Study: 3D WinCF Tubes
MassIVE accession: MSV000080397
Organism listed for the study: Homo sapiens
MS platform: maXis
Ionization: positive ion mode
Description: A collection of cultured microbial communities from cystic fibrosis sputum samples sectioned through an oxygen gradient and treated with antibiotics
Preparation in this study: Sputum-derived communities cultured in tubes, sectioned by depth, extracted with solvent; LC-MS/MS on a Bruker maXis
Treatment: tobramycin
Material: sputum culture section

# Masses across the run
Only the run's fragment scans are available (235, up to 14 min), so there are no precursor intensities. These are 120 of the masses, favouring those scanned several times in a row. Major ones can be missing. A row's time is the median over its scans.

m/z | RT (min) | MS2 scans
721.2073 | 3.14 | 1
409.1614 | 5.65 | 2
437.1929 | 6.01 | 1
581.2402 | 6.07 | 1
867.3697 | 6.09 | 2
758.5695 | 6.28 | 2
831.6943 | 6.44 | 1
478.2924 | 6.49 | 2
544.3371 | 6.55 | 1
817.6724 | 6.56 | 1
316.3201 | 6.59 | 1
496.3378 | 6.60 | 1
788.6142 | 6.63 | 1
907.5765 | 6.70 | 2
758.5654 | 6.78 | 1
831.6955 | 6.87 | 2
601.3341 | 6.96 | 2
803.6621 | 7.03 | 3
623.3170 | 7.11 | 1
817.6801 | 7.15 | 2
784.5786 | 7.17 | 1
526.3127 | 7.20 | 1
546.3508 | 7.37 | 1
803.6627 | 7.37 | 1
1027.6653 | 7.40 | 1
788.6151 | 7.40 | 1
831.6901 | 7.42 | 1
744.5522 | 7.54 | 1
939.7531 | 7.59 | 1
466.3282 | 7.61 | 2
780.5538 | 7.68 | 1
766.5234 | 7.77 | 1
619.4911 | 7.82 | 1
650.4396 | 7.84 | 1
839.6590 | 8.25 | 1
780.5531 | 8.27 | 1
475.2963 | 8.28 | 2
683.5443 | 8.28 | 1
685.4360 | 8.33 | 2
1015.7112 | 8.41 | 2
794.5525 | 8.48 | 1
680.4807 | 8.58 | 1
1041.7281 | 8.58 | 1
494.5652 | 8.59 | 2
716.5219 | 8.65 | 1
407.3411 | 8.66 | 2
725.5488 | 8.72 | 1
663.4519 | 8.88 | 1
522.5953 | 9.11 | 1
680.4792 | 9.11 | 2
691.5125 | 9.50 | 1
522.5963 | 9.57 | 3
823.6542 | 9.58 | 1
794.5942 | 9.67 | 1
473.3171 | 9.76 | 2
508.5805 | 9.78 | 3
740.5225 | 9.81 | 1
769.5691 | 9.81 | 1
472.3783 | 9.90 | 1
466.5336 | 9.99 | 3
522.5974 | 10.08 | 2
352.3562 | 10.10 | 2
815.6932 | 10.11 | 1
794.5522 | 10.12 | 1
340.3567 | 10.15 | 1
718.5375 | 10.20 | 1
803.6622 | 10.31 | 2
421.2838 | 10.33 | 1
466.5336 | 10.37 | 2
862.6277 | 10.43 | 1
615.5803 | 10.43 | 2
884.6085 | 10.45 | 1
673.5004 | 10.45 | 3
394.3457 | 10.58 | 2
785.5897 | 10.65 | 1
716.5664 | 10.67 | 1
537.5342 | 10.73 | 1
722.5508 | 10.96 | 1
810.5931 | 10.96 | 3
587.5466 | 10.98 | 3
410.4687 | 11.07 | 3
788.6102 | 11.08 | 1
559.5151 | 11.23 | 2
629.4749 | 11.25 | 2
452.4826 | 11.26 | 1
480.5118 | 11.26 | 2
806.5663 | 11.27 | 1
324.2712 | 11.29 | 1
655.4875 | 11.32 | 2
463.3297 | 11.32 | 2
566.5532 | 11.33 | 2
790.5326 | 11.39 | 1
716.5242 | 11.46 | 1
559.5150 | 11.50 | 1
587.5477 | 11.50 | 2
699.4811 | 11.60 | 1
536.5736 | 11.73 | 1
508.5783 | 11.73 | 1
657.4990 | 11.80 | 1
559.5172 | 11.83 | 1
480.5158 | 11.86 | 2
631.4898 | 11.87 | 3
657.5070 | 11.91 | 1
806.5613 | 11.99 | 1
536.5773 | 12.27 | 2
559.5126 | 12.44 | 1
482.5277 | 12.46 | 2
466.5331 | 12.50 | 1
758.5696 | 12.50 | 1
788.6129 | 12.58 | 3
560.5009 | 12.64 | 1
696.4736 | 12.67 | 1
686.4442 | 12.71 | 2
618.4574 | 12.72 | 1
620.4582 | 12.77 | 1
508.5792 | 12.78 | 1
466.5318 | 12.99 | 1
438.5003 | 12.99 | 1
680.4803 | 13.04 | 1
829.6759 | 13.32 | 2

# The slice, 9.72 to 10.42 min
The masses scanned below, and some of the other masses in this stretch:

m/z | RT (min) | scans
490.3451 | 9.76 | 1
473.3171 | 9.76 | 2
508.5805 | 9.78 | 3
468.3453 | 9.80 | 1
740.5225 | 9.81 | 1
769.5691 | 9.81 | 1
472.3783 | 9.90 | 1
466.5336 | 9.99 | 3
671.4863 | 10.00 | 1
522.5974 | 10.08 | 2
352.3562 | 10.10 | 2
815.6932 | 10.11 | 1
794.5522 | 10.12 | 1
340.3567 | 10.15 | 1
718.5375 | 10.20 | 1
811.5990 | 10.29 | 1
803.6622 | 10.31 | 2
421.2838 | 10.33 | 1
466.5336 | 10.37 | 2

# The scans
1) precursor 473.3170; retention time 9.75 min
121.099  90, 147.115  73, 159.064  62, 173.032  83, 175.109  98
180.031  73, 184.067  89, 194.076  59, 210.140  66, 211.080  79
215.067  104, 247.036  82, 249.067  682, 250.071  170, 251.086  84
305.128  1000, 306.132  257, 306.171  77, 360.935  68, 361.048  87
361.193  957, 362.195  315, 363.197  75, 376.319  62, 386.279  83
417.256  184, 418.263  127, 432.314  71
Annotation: Ion C29H46O3P+, likely [M+H]+ of C29H45O3P; structure open. (p = 0.90). Class: Benzene and substituted derivatives.
Annotated peaks:
m/z 417.256 C25H38O3P+ loss of C4H8
m/z 361.193 C21H30O3P+
m/z 305.128 C17H22O3P+
m/z 249.067 C13H14O3P+
m/z 121.099 C9H13+
Candidates for C29H45O3P [M+H]+, with the chance of each:
CC(C)(C)c1ccc(OP(C)(=O)Oc2ccc(C(C)(C)C)cc2C(C)(C)C)c(C(C)(C)C)c1, p=0.25
bis(2,4-ditert-butylphenyl) methyl phosphite, COP(Oc1ccc(C(C)(C)C)cc1C(C)(C)C)Oc1ccc(C(C)(C)C)cc1C(C)(C)C, p=0.14
Cc1cc(C(C)(C)C)c(OP(O)Oc2ccc(C(C)(C)C)cc2C(C)(C)C)c(C(C)(C)C)c1, p=0.11
not listed, p=0.50

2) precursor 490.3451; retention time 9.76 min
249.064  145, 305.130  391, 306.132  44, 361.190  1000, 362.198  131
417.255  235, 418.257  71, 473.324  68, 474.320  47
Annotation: Appears at about the same time as scan 1, and the two masses fit one molecule, C29H45O3P, as [M+H]+ there and [M+NH4]+ here. From this scan alone: Best ion formula, uncertain: C31H44N3O2+. A better scan would help confirm this. (p = 0.81).
Annotated peaks:
m/z 417.255 C27H33N2O2+ loss of C4H11N
m/z 361.190 C23H25N2O2+
m/z 305.130 C19H17N2O2+
m/z 249.064 C15H9N2O2+

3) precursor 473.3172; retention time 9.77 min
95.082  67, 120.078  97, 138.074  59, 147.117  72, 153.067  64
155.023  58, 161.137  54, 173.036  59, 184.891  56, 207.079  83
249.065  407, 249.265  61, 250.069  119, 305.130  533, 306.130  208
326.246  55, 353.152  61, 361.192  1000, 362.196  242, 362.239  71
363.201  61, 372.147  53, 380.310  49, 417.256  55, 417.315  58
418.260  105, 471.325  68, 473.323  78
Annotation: Ion C29H46O3P+, likely [M+H]+ of C29H45O3P; structure open. (p = 0.89). Class: Benzene and substituted derivatives.
Annotated peaks:
m/z 417.256 C25H38O3P+ loss of C4H8
m/z 361.192 C21H30O3P+
m/z 305.130 C17H22O3P+
m/z 249.065 C13H14O3P+
m/z 173.036 C7H10O3P+
m/z 153.067 C5H14O3P+
m/z 147.117 C11H15+
Candidates for C29H45O3P [M+H]+, with the chance of each:
CC(C)(C)c1ccc(OP(C)(=O)Oc2ccc(C(C)(C)C)cc2C(C)(C)C)c(C(C)(C)C)c1, p=0.25
bis(2,4-ditert-butylphenyl) methyl phosphite, COP(Oc1ccc(C(C)(C)C)cc1C(C)(C)C)Oc1ccc(C(C)(C)C)cc1C(C)(C)C, p=0.14
Cc1cc(C(C)(C)C)c(OP(O)Oc2ccc(C(C)(C)C)cc2C(C)(C)C)c(C(C)(C)C)c1, p=0.11
not listed, p=0.50

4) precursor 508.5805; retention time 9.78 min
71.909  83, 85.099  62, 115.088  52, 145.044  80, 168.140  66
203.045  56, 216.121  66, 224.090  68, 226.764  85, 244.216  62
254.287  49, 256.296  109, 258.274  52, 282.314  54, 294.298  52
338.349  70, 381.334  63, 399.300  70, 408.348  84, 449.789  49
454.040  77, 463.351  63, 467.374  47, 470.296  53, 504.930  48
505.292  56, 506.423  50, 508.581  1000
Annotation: Best ion formula, uncertain: C35H74N+.

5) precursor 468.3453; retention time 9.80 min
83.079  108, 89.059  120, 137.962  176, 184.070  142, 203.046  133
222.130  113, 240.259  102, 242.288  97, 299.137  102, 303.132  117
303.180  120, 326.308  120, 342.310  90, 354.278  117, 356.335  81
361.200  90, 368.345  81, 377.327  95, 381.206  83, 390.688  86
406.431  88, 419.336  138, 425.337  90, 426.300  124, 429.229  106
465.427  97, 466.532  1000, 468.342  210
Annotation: The ion is C28H47NNaO3+. This ion alone may not settle the call. Some main peaks are unassigned, so the spectrum may be mixed.

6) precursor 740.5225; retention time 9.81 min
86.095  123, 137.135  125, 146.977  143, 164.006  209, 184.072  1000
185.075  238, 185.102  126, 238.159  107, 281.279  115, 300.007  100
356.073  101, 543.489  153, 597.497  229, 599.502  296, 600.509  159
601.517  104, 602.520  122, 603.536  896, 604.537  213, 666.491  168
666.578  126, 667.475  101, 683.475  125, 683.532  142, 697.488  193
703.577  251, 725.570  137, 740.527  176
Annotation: Best ion formula, uncertain: C41H75NO8P+. (p = 0.85).
Annotated peaks:
m/z 740.527 C41H75NO8P+ precursor
m/z 603.536 C39H71O4+
m/z 601.517 C39H69O4+
m/z 600.509 C35H71NO4P+
m/z 599.502 C39H67O4+
m/z 597.497 C36H70O4P+
m/z 238.159 C17H20N+
m/z 86.095 C5H12N+

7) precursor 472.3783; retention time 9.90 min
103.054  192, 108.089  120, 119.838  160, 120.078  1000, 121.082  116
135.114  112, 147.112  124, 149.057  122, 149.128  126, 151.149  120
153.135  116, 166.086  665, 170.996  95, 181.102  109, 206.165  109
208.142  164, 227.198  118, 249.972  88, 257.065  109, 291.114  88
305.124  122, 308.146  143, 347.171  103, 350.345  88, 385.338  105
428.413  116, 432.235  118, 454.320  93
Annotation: Best ion formula, uncertain: C30H50NO3+. A better scan would help confirm this. (p = 0.80).
Annotated peaks:
m/z 227.198 C14H27O2+
m/z 181.102 C14H13+
m/z 166.086 C9H12NO2+
m/z 103.054 C8H7+

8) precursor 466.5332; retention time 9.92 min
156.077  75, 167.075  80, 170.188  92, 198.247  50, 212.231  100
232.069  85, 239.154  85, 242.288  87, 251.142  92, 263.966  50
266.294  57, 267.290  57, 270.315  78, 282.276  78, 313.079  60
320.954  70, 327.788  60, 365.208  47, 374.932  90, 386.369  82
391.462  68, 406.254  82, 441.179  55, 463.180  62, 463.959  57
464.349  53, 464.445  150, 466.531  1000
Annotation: Best ion formula, uncertain: C32H68N+.

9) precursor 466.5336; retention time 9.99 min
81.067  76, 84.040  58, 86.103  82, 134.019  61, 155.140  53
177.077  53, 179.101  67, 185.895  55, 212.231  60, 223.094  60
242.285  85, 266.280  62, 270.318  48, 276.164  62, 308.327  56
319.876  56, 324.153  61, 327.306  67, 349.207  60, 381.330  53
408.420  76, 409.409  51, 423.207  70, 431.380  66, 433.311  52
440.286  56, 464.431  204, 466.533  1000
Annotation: Best ion formula, uncertain: C32H68N+.

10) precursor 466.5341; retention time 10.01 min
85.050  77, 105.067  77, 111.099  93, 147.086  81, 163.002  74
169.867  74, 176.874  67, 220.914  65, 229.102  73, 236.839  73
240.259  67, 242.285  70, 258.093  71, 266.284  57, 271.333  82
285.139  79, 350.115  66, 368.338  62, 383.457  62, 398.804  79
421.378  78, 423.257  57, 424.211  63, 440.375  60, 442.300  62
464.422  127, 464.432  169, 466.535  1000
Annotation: Best ion formula, uncertain: C32H68N+.

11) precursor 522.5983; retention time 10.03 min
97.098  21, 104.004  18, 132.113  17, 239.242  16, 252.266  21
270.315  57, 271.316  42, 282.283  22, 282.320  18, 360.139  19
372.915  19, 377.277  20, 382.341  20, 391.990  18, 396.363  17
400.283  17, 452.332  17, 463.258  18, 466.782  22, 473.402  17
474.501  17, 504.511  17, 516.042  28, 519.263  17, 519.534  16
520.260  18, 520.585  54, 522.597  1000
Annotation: Best ion formula, uncertain: C36H76N+.

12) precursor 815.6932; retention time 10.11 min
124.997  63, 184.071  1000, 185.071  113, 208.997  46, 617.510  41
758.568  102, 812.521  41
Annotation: Likely the lipid SM 42:1;O2 (C47H95N2O6P, [M+H]+). (p = 0.74).
Annotated peaks:
m/z 124.997 C4HN2O3+

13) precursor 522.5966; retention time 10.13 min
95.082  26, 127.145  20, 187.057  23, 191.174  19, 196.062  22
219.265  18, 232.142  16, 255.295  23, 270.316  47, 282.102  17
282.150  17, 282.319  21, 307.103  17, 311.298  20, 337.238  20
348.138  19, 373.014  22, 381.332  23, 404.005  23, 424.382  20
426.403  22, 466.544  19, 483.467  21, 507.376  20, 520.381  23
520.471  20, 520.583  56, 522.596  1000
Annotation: Best ion formula, uncertain: C36H76N+.

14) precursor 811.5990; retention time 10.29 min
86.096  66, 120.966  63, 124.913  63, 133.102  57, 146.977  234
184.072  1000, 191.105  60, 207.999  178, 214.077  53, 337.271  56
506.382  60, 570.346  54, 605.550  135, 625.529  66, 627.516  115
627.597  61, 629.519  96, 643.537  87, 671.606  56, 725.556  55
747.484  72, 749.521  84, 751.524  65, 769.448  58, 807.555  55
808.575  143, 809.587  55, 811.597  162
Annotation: Best ion formula, uncertain: C45H84N2O8P+. (p = 0.57).
Annotated peaks:
m/z 811.597 C45H84N2O8P+ precursor
m/z 751.524 C43H76O8P+ loss of C2H8N2
m/z 749.521 C42H74N2O7P+
m/z 725.556 C41H78N2O6P+ loss of C4H6O2
m/z 506.382 C30H52NO5+
m/z 207.999 C5H7NO6P+
m/z 191.105 C12H15O2+
m/z 133.102 C10H13+
m/z 86.096 C5H12N+

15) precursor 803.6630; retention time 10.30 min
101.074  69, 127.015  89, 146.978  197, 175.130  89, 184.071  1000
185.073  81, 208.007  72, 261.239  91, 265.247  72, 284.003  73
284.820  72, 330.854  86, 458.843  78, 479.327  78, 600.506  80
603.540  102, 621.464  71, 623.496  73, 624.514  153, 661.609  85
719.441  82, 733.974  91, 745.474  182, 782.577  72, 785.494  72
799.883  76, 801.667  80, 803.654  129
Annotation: Best ion formula, uncertain: C45H92N2O7P+.
Annotated peaks:
m/z 803.654 C45H92N2O7P+ precursor
m/z 623.496 C34H72O7P+
m/z 621.464 C32H66N2O7P+
m/z 600.506 C35H71NO4P+
m/z 479.327 C23H48N2O6P+
m/z 127.015 C2H8O4P+

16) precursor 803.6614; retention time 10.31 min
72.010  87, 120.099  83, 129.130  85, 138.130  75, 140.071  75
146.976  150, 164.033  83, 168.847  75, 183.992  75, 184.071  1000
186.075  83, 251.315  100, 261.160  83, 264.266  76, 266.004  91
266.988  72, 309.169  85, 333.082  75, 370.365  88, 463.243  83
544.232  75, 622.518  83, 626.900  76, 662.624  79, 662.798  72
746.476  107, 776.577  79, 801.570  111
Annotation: A weak lead: SM 40:0;O4, C45H93N2O8P, [M+H-H2O]+. (p = 0.57).
Annotated peaks:
m/z 662.624 C39H85NO4P+
m/z 622.518 C34H73NO6P+
m/z 370.365 C23H48NO2+
m/z 264.266 C18H34N+
m/z 164.033 C8H6NO3+
m/z 140.071 C7H10NO2+

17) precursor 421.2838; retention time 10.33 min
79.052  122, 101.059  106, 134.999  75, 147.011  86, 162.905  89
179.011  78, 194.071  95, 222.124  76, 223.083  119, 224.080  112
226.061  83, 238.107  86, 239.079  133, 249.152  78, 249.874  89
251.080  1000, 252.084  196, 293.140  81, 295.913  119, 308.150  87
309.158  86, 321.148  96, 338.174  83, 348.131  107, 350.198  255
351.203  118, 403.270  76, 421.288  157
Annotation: Ion C27H37N2O2+, likely [M+H]+ of C27H36N2O2; structure open. (p = 0.80).
Annotated peaks:
m/z 421.288 C27H37N2O2+ precursor
m/z 403.270 C27H35N2O+ loss of H2O
m/z 309.158 C19H21N2O2+
m/z 251.080 C15H11N2O2+
m/z 239.079 C14H11N2O2+
m/z 101.059 C5H9O2+
Candidates for C27H36N2O2 [M+H]+, with the chance of each:
CCCCC(CC)CNc1ccc(NCCC(C)C)c2c1C(=O)c1ccccc1C2=O, p=0.20
1-(2-ethylhexylamino)-4-(pentylamino)anthracene-9,10-dione, CCCCCNc1ccc(NCC(CC)CCCC)c2c1C(=O)c1ccccc1C2=O, p=0.15
not listed, p=0.65

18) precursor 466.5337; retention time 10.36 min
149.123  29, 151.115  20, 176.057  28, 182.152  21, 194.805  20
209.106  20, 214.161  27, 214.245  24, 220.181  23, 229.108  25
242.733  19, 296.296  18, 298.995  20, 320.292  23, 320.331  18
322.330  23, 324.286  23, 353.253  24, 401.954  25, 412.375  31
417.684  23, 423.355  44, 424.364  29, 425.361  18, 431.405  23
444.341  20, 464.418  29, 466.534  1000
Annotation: Best ion formula, uncertain: C32H68N+. A better scan would help confirm this.

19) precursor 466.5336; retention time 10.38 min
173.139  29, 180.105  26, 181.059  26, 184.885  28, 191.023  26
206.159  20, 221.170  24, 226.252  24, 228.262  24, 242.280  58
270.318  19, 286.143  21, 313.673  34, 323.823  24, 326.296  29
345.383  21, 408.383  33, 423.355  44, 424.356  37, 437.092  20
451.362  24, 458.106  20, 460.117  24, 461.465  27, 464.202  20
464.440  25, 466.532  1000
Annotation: Best ion formula, uncertain: C32H68N+. A better scan would help confirm this.

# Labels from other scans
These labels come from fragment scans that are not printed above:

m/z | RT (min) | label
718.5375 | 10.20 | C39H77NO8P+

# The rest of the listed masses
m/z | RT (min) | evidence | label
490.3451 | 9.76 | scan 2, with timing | tentatively C31H44N3O2+, though it may just be [M+NH4]+ of the molecule that gives 473.3171 (C29H45O3P)
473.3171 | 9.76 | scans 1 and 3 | probably C29H45O3P [M+H]+
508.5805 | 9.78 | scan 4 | tentatively C35H74N+
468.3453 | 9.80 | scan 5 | probably C28H47NNaO3+ (the spectrum may be mixed)
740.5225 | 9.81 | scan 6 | tentatively C41H75NO8P+
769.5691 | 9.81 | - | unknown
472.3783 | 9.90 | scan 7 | tentatively C30H50NO3+
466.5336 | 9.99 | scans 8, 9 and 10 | tentatively C32H68N+
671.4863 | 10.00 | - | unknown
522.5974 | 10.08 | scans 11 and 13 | tentatively C36H76N+
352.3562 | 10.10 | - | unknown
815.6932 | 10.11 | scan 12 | likely SM 42:1;O2, C47H95N2O6P [M+H]+
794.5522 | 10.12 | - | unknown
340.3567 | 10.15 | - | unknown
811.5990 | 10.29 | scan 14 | tentatively C45H84N2O8P+
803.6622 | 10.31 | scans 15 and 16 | tentatively SM 40:0;O4, C45H93N2O8P [M+H-H2O]+
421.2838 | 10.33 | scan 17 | probably C27H36N2O2 [M+H]+
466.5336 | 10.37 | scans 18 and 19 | tentatively C32H68N+